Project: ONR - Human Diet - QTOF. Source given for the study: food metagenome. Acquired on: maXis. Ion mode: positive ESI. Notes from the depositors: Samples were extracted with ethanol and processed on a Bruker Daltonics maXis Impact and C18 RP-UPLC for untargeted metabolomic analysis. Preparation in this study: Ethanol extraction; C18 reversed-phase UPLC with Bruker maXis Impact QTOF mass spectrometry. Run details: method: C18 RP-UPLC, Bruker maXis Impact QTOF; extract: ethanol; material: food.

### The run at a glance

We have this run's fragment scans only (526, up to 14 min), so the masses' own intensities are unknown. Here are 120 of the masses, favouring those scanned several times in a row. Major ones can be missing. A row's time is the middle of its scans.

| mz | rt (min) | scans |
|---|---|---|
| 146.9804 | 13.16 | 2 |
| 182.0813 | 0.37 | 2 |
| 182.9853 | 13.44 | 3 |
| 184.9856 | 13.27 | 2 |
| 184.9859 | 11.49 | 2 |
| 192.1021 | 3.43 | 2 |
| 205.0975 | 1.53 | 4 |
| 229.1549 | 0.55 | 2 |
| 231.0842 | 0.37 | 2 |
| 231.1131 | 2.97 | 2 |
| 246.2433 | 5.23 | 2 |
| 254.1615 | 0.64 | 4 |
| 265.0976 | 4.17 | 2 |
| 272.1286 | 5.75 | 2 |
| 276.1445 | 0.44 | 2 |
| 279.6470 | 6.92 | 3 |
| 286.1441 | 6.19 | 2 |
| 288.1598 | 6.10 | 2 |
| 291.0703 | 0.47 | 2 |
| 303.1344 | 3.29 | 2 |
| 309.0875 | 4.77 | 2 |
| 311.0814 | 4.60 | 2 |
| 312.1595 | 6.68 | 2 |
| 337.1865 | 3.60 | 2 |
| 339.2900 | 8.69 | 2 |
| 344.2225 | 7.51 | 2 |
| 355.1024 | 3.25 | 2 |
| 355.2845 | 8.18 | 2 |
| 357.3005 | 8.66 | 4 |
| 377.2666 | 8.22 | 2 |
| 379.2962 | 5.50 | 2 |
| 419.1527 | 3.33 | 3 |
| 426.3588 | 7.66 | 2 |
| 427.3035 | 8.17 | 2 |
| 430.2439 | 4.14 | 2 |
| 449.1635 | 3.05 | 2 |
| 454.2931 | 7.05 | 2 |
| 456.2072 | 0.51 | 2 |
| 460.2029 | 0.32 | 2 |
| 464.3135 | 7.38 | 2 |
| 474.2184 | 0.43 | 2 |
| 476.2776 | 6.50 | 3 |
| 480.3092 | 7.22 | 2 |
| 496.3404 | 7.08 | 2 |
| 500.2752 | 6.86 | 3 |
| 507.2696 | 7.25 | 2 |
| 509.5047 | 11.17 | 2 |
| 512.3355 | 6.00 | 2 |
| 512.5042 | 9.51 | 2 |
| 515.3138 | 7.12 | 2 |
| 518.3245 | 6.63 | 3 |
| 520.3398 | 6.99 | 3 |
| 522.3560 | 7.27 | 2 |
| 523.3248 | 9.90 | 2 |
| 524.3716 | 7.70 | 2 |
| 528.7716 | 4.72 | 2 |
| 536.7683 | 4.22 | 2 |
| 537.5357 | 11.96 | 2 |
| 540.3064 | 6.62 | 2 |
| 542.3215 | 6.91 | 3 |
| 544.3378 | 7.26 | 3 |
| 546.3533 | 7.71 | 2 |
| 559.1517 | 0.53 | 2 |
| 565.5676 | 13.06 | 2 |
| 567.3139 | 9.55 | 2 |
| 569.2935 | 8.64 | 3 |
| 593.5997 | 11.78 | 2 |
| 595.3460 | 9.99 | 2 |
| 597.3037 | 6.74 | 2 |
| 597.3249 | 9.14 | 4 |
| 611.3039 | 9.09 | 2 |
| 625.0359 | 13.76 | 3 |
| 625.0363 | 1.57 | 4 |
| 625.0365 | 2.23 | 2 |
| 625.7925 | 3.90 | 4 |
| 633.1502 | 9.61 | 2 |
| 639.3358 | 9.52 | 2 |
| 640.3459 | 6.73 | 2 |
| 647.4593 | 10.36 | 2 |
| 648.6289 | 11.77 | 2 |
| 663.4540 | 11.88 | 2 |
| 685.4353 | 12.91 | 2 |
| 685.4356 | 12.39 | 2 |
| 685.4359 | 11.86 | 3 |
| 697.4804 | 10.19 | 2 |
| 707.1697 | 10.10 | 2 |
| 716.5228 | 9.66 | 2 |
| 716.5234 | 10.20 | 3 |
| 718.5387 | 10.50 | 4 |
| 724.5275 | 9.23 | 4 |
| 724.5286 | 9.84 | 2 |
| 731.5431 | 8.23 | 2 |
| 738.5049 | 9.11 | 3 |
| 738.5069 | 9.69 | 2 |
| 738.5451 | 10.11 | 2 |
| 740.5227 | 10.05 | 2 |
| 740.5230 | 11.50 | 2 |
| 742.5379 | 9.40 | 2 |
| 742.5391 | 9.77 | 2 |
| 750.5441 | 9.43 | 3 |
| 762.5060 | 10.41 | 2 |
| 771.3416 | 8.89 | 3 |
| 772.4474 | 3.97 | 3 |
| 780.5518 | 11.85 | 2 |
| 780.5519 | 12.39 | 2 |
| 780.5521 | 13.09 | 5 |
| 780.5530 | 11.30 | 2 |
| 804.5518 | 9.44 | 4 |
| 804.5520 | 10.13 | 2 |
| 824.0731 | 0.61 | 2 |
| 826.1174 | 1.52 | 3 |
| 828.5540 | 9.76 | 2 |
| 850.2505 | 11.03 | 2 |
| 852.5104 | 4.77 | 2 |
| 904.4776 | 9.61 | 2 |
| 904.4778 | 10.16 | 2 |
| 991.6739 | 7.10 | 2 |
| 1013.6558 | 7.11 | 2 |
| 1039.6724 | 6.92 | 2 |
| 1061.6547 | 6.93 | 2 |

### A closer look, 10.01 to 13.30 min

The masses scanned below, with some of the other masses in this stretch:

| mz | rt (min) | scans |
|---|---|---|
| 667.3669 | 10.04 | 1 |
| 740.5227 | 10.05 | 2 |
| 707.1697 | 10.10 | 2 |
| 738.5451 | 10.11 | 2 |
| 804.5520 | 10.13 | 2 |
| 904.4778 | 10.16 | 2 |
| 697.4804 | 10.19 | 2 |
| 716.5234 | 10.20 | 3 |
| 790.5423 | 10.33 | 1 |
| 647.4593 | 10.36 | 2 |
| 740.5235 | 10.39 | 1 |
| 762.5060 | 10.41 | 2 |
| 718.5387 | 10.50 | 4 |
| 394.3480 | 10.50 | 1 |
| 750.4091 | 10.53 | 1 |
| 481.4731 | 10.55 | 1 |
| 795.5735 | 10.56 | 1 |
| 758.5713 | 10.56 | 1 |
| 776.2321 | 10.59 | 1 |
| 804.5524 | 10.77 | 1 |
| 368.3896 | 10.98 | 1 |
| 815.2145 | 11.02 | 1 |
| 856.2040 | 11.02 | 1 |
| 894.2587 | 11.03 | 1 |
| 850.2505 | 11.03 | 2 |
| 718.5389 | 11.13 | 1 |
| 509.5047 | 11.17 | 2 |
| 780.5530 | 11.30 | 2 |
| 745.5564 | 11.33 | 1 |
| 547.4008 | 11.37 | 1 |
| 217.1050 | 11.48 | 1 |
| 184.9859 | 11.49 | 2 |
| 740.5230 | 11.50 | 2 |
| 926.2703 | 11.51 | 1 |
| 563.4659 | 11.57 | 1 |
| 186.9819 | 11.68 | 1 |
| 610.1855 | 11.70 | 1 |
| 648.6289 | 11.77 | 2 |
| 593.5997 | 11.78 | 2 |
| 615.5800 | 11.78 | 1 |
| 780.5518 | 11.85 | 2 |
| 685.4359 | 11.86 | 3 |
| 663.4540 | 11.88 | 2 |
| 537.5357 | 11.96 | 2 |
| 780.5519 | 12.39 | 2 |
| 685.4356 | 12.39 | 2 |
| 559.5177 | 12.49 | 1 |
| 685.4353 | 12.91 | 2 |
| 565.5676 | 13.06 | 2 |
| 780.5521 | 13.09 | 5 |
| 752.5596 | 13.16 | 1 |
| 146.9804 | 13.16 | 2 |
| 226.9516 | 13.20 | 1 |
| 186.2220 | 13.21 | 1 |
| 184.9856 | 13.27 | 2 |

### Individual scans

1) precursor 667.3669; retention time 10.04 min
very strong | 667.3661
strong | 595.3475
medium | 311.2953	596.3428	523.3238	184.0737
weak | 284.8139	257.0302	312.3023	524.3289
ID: Unknown.

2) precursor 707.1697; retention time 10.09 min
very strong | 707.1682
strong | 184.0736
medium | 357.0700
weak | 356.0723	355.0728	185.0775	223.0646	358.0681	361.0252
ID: Likely siloxane background ion. A better scan would help confirm this.

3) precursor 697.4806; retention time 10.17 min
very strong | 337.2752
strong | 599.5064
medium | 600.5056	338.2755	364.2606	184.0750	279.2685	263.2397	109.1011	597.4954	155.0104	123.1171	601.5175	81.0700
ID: C39H70O8P+; most likely C39H69O8P as [M+H]+. No structure assigned. Likely class: Glycerophospholipids.
Peaks:
  81.0700 C6H9+
  109.1011 C8H13+
  123.1171 C9H15+
  155.0104 C3H8O5P+
  279.2685 C19H35O+
  337.2752 C21H37O3+
  364.2606 C22H36O4+•

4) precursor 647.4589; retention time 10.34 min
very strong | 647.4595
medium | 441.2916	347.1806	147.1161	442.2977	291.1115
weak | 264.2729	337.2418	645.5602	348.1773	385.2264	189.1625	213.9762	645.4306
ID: Composition C42H64O3P+; not identified further. A better scan would help confirm this.

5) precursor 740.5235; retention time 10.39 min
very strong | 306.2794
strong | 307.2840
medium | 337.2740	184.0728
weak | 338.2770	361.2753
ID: [M+H]+ of C41H74NO8P; a weak lead is LNAPE 18:2/N-18:2, CCCCCC=CCC=CCCCCCCCC(=O)NCCOP(=O)(O)OCC(O)COC(=O)CCCCCCCC=CCC=CCCCCC or something close to it.
Peaks:
  184.0728 C5H15NO4P+
  306.2794 C20H36NO+
  337.2740 C21H37O3+
  361.2753 C23H37O3+

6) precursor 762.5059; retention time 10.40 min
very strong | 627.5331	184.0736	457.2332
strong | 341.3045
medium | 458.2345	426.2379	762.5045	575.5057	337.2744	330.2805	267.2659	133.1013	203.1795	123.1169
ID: Elutes with scan 5, and together they fit one molecule, C41H74NO8P, as [M+H]+ there and [M+Na]+ here. So this ion is probably C41H74NNaO8P+.
Peaks:
  123.1169 C9H15+
  133.1013 C10H13+
  203.1795 C15H23+
  330.2805 C22H36NO+
  337.2744 C21H37O3+
  341.3045 C21H41O3+
  426.2379 C20H38NNaO5P+
  457.2332 C21H39NaO7P+
  575.5057 C37H67O4+
  627.5331 C39H72NaO4+
  762.5045 precursor

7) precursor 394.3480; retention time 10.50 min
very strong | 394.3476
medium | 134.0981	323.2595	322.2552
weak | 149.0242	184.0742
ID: Ion formula probably C28H44N+. A better scan would help confirm this.

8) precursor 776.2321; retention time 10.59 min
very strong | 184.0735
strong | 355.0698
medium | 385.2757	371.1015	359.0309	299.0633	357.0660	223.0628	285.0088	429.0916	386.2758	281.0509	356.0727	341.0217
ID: Likely siloxane background ion. A better scan would help confirm this.

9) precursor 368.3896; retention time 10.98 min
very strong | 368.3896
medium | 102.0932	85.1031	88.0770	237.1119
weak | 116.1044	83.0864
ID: Ion formula probably C24H50NO+. A better scan would help confirm this.

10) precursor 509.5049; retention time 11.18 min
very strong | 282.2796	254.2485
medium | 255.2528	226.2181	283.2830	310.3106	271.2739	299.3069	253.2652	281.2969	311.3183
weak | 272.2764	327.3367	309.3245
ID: [M+H]+ of C32H64N2O2; a weak lead is N-[2-(tetradecanoylamino)ethyl]hexadecanamide, CCCCCCCCCCCCCCCC(=O)NCCNC(=O)CCCCCCCCCCCCC or something close to it. Likely class: Fatty Acyls.
Peaks:
  254.2485 C16H32NO+
  271.2739 C16H35N2O+
  282.2796 C18H36NO+
  299.3069 C18H39N2O+
  310.3106 C20H40NO+
  327.3367 C20H43N2O+

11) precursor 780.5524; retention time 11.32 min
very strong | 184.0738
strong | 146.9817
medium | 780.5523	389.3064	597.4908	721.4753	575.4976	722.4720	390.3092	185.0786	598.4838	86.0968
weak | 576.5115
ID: Ion formula probably C42H80NNaO8P+. Likely class: Glycerophospholipids.
Peaks:
  86.0968 C5H12N+
  146.9817 C2H5NaO4P+
  389.3064 C25H41O3+
  722.4720 C38H70NNaO8P+
  780.5523 precursor

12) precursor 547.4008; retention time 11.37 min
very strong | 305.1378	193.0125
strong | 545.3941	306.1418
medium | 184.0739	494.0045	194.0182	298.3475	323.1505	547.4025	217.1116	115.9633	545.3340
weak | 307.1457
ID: C33H55O6+; most likely C33H54O6 as [M+H]+. No structure assigned.
Peaks:
  193.0125 C9H5O5+
  305.1378 C17H21O5+
  547.4025 precursor
Candidates for C33H54O6 [M+H]+, with the chance of each:
  Tris(2-ethylhexyl)trimellitate, CCCCC(CC)COC(=O)c1ccc(C(=O)OCC(CC)CCCC)c(C(=O)OCC(CC)CCCC)c1, p=0.27
  trioctyl benzene-1,2,4-tricarboxylate, CCCCCCCCOC(=O)c1ccc(C(=O)OCCCCCCCC)c(C(=O)OCCCCCCCC)c1, p=0.19
  tris(6-methylheptyl) benzene-1,2,4-tricarboxylate, CC(C)CCCCCOC(=O)c1ccc(C(=O)OCCCCCC(C)C)c(C(=O)OCCCCCC(C)C)c1, p=0.05
  trioctan-2-yl benzene-1,2,4-tricarboxylate, CCCCCCC(C)OC(=O)c1ccc(C(=O)OC(C)CCCCCC)c(C(=O)OC(C)CCCCCC)c1, p=0.04
  something else, p=0.45

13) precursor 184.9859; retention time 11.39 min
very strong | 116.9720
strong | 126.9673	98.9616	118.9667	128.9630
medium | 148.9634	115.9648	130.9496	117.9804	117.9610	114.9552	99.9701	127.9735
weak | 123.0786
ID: Likely inorganic or metal-containing ion.

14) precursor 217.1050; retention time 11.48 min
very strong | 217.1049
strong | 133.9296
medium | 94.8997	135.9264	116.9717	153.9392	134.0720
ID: Likely inorganic or metal-containing ion.

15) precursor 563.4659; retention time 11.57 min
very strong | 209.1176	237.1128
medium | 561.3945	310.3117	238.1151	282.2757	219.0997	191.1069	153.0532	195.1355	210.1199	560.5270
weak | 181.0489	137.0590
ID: Ion formula probably C35H63O5+. This ion alone may not settle the call.
Peaks:
  137.0590 C8H9O2+
  181.0489 C9H9O4+
  191.1069 C12H15O2+
  209.1176 C12H17O3+
  237.1128 C13H17O4+

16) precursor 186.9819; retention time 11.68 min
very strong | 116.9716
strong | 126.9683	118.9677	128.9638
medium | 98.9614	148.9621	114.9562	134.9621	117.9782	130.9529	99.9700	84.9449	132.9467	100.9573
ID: Likely inorganic or metal-containing ion.

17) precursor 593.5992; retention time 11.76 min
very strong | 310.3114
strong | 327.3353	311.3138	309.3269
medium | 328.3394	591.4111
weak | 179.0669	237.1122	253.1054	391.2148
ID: Ion formula probably C38H77N2O2+. This spectrum alone may not be enough to confirm it.
Peaks:
  309.3269 C20H41N2+
  310.3114 C20H40NO+
Candidates for C38H76N2O2 [M+H]+, with the chance of each:
  CCCCCCCCCCCCCCCCCC(=O)NCCNC(=O)CCCCCCCCCCCCCCCCC, p=0.36
  something else, p=0.64

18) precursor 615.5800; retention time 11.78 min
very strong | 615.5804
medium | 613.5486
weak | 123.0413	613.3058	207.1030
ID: Composition C38H76N2NaO2+; not identified further. This ion alone may not settle the call.

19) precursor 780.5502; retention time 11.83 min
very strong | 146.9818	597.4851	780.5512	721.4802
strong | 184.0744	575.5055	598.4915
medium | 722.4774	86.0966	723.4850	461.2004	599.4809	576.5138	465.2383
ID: C42H80NNaO8P+; most likely C42H80NO8P as [M+Na]+. No structure assigned. Likely class: Glycerophospholipids.
Peaks:
  86.0966 C5H12N+
  146.9818 C2H5NaO4P+
  465.2383 C23H39NaO6P+
  575.5055 C37H67O4+
  721.4802 C39H71NaO8P+
  780.5512 precursor

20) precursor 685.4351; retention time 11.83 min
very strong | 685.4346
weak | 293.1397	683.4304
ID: Composition C42H63NaO4P+; not identified further. This ion alone may not settle the call.

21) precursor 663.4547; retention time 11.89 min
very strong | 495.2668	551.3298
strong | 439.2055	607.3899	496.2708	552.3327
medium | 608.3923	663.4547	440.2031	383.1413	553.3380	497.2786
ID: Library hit: Tris(2,4-di-tert-butylphenyl)phosphate; C42H63O4P; [M+H]+; O(c1ccc(C(C)(C)C)cc1C(C)(C)C)P(=O)(Oc1ccc(C(C)(C)C)cc1C(C)(C)C)Oc1ccc(C(C)(C)C)cc1C(C)(C)C. Class: Organic acids and derivatives / Organic phosphoric acids and derivatives.
Peaks:
  383.1413 C22H24O4P+
  495.2668 C30H40O4P+
  551.3298 C34H48O4P+
  607.3899 C38H56O4P+
  663.4547 precursor

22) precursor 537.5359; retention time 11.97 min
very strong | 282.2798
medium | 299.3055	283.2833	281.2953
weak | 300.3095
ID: [M+H]+ of C34H68N2O2; a weak lead is N-[2-(hexadecanoylamino)ethyl]hexadecanamide, CCCCCCCCCCCCCCCC(=O)NCCNC(=O)CCCCCCCCCCCCCCC or something close to it. Likely class: Fatty Acyls.
Peaks:
  281.2953 C18H37N2+
  282.2798 C18H36NO+
  299.3055 C18H39N2O+

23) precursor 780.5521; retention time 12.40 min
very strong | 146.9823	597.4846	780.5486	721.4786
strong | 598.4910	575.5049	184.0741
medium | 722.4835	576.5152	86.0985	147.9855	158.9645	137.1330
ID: C42H80NNaO8P+; most likely C42H80NO8P as [M+Na]+. No structure assigned. Likely class: Glycerophospholipids.
Peaks:
  137.1330 C10H17+
  146.9823 C2H5NaO4P+
  575.5049 C37H67O4+
  576.5152 C40H66NO+
  721.4786 C39H71NaO8P+
  780.5486 precursor

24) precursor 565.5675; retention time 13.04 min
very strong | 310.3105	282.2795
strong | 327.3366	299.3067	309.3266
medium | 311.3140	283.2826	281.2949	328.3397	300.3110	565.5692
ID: [M+H]+ of C36H72N2O2; a weak lead is N-[2-(hexadecanoylamino)ethyl]octadecanamide, CCCCCCCCCCCCCCCCCC(=O)NCCNC(=O)CCCCCCCCCCCCCCC or something close to it. Likely class: Fatty Acyls.
Peaks:
  281.2949 C18H37N2+
  282.2795 C18H36NO+
  299.3067 C18H39N2O+
  309.3266 C20H41N2+
  310.3105 C20H40NO+
  327.3366 C20H43N2O+
  565.5692 precursor
Candidates for C36H72N2O2 [M+H]+, with the chance of each:
  N-[2-(hexadecanoylamino)ethyl]octadecanamide, CCCCCCCCCCCCCCCCCC(=O)NCCNC(=O)CCCCCCCCCCCCCCC, p=0.43
  something else, p=0.57

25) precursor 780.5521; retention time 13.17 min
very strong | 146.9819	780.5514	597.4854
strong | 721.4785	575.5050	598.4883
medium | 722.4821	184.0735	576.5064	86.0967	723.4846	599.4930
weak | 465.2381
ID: C42H80NNaO8P+; most likely C42H80NO8P as [M+Na]+. No structure assigned. Likely class: Glycerophospholipids.
Peaks:
  86.0967 C5H12N+
  146.9819 C2H5NaO4P+
  465.2381 C23H39NaO6P+
  575.5050 C37H67O4+
  721.4785 C39H71NaO8P+
  780.5514 precursor

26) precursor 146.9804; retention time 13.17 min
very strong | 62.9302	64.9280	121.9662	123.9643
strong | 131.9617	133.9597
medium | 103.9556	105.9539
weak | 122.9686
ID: Likely inorganic or metal-containing ion.

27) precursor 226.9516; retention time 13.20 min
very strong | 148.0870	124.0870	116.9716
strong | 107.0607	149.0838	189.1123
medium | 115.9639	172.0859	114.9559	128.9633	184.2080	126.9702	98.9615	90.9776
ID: Likely salt cluster ion. A better scan would help confirm this.

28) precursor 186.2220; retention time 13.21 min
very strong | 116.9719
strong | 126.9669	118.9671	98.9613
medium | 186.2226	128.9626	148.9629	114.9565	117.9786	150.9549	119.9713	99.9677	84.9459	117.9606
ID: Ion formula probably C12H28N+. This spectrum alone may not be enough to confirm it. Much of the strong signal is not assigned to this ion.

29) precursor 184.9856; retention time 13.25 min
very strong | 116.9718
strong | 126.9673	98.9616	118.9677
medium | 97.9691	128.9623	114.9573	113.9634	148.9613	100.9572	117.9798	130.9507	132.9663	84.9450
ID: Likely inorganic or metal-containing ion.

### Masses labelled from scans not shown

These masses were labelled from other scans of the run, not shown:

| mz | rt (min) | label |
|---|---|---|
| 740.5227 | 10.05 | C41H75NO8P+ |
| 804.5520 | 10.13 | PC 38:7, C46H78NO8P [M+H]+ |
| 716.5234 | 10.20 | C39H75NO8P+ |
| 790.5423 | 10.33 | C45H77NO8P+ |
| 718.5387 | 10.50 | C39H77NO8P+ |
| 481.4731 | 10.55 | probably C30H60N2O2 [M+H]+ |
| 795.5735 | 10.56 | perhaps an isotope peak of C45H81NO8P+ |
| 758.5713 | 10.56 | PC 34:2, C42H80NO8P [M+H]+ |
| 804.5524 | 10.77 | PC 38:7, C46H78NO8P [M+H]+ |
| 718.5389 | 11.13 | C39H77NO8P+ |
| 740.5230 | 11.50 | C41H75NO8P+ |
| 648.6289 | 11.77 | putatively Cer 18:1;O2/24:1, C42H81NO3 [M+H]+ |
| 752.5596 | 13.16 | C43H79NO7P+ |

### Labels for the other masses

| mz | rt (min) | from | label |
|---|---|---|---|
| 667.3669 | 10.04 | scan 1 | no label |
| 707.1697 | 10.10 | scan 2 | probably a siloxane background ion |
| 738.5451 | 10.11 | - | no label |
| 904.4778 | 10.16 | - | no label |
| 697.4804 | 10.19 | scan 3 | probably C39H69O8P [M+H]+ |
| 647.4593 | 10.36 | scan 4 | probably C42H64O3P+ |
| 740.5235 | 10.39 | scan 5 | tentatively LNAPE 18:2/N-18:2 or an isomer, C41H74NO8P [M+H]+ |
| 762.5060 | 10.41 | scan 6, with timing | probably [M+Na]+ of the molecule that gives 740.5235 (tentatively LNAPE 18:2/N-18:2 or an isomer) |
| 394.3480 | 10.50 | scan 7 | tentatively C28H44N+ |
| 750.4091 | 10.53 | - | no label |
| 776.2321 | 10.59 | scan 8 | probably a siloxane background ion |
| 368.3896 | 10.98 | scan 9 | tentatively C24H50NO+ |
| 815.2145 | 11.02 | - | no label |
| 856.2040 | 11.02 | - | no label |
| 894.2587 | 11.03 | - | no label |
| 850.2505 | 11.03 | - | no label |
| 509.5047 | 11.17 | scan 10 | tentatively N-[2-(tetradecanoylamino)ethyl]hexadecanamide or an isomer, C32H64N2O2 [M+H]+, usually a lab contaminant |
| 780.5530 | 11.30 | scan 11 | tentatively C42H80NNaO8P+ |
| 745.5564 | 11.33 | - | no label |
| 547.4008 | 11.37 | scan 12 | probably C33H54O6 [M+H]+ |
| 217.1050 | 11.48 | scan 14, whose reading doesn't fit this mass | no label |
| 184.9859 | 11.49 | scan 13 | probably an inorganic or metal-containing ion |
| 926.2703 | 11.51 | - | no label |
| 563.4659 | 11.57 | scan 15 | tentatively C35H63O5+ |
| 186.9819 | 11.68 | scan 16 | probably an inorganic or metal-containing ion |
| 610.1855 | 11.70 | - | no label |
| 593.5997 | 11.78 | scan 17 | tentatively C38H77N2O2+ |
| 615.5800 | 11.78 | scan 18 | probably C38H76N2NaO2+ |
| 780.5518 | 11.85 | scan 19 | probably C42H80NO8P [M+Na]+ |
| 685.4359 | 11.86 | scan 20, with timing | probably [M+Na]+ of the molecule that gives 663.4540 (putatively Tris(2,4-di-tert-butylphenyl)phosphate), usually a lab contaminant |
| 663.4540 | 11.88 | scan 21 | putatively Tris(2,4-di-tert-butylphenyl)phosphate, C42H63O4P [M+H]+, usually a lab contaminant |
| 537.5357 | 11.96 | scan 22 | tentatively N-[2-(hexadecanoylamino)ethyl]hexadecanamide or an isomer, C34H68N2O2 [M+H]+, usually a lab contaminant |
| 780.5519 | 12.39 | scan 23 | probably C42H80NO8P [M+Na]+ |
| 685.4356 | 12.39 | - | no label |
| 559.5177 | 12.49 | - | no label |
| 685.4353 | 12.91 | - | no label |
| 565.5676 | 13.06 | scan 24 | tentatively N-[2-(hexadecanoylamino)ethyl]octadecanamide or an isomer, C36H72N2O2 [M+H]+, usually a lab contaminant |
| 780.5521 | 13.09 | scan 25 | probably C42H80NO8P [M+Na]+ |
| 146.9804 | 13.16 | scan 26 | probably an inorganic or metal-containing ion |
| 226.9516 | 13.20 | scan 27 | probably a salt cluster ion |
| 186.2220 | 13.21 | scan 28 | tentatively C12H28N+ (the spectrum may be mixed) |
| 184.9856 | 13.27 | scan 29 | probably an inorganic or metal-containing ion |

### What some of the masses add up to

- At 10.39 min, 2 masses probably come from one molecule, tentatively LNAPE 18:2/N-18:2 or an isomer (C41H74NO8P): 740.5235 [M+H]+ and 762.5060 [M+Na]+.
- At 11.88 min, 2 masses probably come from one molecule, putatively Tris(2,4-di-tert-butylphenyl)phosphate (C42H63O4P), usually a lab contaminant: 663.4540 [M+H]+ and 685.4359 [M+Na]+.